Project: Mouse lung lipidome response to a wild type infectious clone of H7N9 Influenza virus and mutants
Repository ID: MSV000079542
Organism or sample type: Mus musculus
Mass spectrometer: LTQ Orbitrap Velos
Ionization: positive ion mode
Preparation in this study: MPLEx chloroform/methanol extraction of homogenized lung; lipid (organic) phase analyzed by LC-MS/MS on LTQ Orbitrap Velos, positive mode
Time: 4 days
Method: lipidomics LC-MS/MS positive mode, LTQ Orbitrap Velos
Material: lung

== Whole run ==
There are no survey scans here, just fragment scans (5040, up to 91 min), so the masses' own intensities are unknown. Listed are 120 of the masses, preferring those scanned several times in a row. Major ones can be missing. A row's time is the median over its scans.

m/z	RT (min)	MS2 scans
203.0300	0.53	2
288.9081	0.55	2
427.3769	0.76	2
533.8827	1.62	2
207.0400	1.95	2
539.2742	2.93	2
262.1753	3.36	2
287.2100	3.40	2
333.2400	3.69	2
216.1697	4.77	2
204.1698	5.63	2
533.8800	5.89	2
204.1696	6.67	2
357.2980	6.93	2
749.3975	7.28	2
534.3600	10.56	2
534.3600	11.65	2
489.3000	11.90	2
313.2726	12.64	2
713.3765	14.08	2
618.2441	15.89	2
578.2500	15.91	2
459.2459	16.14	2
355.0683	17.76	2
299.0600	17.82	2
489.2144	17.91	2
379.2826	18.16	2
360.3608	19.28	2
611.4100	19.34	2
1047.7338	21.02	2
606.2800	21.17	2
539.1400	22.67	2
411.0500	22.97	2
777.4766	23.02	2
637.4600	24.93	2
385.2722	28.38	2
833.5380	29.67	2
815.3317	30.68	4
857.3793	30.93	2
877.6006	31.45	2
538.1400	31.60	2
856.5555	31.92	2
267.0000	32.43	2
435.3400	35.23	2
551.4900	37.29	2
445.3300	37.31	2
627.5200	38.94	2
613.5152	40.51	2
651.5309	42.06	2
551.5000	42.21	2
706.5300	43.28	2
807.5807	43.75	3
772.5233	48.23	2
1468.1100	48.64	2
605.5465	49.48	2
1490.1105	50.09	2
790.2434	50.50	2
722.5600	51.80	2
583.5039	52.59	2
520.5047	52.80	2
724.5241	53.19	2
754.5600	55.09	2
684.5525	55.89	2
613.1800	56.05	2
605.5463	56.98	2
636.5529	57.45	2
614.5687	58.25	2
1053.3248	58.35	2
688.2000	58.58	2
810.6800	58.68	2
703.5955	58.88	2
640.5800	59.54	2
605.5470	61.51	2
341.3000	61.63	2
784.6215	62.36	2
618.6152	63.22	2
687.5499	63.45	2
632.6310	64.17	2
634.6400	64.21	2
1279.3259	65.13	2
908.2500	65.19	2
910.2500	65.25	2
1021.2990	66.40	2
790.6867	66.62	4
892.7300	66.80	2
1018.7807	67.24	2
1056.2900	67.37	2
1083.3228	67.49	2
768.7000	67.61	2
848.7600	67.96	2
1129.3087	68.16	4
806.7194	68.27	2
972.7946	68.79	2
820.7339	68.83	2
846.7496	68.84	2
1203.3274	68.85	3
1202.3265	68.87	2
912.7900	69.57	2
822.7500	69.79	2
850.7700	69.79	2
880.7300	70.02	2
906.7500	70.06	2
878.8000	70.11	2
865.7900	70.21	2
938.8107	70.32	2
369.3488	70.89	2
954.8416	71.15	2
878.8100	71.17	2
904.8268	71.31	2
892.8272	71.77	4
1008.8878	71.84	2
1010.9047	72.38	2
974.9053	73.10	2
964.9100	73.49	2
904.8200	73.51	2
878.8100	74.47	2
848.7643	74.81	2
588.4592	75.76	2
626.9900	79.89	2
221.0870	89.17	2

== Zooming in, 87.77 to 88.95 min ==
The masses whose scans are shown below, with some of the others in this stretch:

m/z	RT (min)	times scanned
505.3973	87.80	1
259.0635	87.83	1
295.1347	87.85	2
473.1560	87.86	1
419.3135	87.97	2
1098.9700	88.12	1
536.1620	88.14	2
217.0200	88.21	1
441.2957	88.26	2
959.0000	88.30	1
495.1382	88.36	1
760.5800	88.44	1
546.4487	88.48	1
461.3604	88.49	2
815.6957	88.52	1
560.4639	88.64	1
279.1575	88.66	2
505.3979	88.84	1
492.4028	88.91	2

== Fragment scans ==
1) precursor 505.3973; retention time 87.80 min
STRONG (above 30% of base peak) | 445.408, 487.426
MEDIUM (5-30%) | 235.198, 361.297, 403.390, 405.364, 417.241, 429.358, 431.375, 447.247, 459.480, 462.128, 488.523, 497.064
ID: Ion formula probably C30H53N2O4+. This scan alone may not settle the call. Much of the strong signal is not assigned to this ion.

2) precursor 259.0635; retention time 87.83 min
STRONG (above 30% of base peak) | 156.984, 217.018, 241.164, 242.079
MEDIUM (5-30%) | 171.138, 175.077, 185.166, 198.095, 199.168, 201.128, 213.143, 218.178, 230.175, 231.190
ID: Neutral losses: C3H6 to 217.018. Formula: undetermined. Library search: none.

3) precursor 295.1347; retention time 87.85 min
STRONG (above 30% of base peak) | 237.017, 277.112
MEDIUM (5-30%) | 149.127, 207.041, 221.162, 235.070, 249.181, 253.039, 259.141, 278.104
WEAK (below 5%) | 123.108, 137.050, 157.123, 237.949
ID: Likely siloxane background ion. This scan alone may not settle the call. Estimated probability 0.93.

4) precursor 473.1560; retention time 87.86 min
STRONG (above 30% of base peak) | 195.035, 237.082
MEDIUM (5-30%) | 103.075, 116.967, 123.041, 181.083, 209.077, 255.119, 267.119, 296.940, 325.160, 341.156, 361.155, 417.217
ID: By mass alone: 103.075 C5H11O2+. Formula: undetermined. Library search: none.

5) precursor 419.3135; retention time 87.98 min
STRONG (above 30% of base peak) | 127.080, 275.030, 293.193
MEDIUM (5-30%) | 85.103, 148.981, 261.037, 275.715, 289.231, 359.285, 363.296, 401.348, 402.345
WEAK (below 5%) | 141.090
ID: Ion formula probably C26H43O4+. This scan alone may not settle the call. Much of the strong signal is not assigned to this ion.

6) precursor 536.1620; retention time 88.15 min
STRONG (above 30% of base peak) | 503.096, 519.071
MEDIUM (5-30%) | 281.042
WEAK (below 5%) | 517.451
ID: Likely siloxane background ion. This scan alone may not settle the call. Estimated probability 0.93.

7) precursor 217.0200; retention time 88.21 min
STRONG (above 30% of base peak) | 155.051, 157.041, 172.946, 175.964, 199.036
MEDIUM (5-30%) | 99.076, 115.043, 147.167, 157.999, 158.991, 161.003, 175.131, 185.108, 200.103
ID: Formula: undetermined. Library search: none.

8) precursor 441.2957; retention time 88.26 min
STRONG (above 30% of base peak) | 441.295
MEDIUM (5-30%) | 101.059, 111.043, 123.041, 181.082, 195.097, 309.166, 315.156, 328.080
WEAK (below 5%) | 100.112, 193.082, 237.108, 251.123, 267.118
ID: Ion formula probably C26H42NaO4+. Estimated probability 0.84.
Peak formulas, by exact mass:
- 101.059 = C5H9O2+
- 111.043 = C6H7O2+
- 123.041 = C5H8NaO2+
- 181.082 = C8H14NaO3+
- 193.082 = C9H14NaO3+
- 195.097 = C9H16NaO3+
- 237.108 = C11H18NaO4+
- 315.156 = C17H24NaO4+
- 441.295 = C26H42NaO4+ (precursor)
Candidates for C26H42O4 [M+Na]+, with the chance of each:
- Diisononyl phthalate, CC(C)CCCCCCOC(=O)c1ccccc1C(=O)OCCCCCCC(C)C 28%
- Bis(3,5,5-trimethylhexyl) phthalate, CC(CCOC(=O)c1ccccc1C(=O)OCCC(C)CC(C)(C)C)CC(C)(C)C 5%
- something else 67%

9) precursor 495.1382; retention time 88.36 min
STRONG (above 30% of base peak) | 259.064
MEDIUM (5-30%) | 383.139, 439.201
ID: Formula candidates: C20H28N2NaO9S+ 0.19. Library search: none.

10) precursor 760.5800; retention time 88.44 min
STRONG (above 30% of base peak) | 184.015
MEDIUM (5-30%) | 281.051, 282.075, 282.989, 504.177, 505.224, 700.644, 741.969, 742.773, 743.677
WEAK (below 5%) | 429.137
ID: Likely the lipid PC 34:1 (C42H82NO8P, [M+H]+). Estimated probability 0.76.
Peak formulas, by exact mass:
- 184.015 = C7H7NO3P+

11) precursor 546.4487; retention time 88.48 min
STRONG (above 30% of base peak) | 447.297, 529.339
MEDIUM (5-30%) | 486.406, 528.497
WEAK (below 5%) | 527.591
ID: Ion formula probably C34H60NO4+. This scan alone may not settle the call. Much of the strong signal is not assigned to this ion.

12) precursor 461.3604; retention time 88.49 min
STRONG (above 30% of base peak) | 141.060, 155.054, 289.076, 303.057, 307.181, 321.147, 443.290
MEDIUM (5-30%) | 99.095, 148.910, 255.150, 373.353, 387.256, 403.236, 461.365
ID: The ion is C29H49O4+. This scan alone may not settle the call. Much of the strong signal is not assigned to this ion.

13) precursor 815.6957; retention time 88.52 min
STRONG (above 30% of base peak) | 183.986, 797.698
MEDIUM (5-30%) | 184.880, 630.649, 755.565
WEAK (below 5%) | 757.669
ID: Ion formula probably C47H96N2O6P+.

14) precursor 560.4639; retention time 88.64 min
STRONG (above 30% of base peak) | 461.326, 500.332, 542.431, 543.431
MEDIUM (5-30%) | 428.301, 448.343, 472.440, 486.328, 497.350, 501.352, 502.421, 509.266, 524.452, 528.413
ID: The ion is C35H62NO4+. This scan alone may not settle the call.

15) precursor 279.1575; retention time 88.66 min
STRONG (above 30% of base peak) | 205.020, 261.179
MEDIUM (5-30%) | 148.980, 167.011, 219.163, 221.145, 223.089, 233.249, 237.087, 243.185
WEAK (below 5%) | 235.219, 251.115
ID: Ion formula probably C16H23O4+. This scan alone may not settle the call. Much of the strong signal is not assigned to this ion.

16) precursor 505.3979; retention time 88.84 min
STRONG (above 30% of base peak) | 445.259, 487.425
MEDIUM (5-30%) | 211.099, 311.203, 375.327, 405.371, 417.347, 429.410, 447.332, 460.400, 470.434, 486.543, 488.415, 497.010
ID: Ion formula probably C30H53N2O4+. This scan alone may not settle the call. Much of the strong signal is not assigned to this ion.

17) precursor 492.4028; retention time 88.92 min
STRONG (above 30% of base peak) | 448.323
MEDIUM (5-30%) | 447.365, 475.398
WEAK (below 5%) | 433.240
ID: Ion formula probably C30H54NO4+. This scan alone may not settle the call. Much of the strong signal is not assigned to this ion.

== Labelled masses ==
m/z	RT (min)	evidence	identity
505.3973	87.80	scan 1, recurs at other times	tentatively C30H53N2O4+ (the spectrum may be mixed) (perhaps background, or a peak's tail)
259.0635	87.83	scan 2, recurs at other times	not assigned (perhaps background, or a peak's tail)
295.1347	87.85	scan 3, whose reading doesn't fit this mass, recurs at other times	not assigned (perhaps background, or a peak's tail)
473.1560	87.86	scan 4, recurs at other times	not assigned (perhaps background, or a peak's tail)
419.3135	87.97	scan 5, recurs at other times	tentatively C26H43O4+ (the spectrum may be mixed) (perhaps background, or a peak's tail)
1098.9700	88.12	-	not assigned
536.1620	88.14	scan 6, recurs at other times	probably a siloxane background ion (perhaps background, or a peak's tail)
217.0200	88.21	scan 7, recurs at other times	not assigned (perhaps background, or a peak's tail)
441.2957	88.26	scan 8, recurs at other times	tentatively C26H42NaO4+ (perhaps background, or a peak's tail)
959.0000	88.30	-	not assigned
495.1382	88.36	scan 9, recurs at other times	not assigned (perhaps background, or a peak's tail)
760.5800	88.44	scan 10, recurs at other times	likely PC 34:1, C42H82NO8P [M+H]+ (perhaps background, or a peak's tail)
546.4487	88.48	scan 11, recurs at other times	tentatively C34H60NO4+ (the spectrum may be mixed) (perhaps background, or a peak's tail)
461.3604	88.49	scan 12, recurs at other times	probably C29H49O4+ (the spectrum may be mixed) (perhaps background, or a peak's tail)
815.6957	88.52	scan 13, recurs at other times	tentatively C47H96N2O6P+ (perhaps background, or a peak's tail)
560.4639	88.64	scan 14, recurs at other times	probably C35H62NO4+ (perhaps background, or a peak's tail)
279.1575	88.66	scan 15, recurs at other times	tentatively C16H23O4+ (the spectrum may be mixed) (perhaps background, or a peak's tail)
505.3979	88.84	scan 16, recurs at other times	tentatively C30H53N2O4+ (the spectrum may be mixed) (perhaps background, or a peak's tail)
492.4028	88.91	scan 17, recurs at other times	tentatively C30H54NO4+ (the spectrum may be mixed) (perhaps background, or a peak's tail)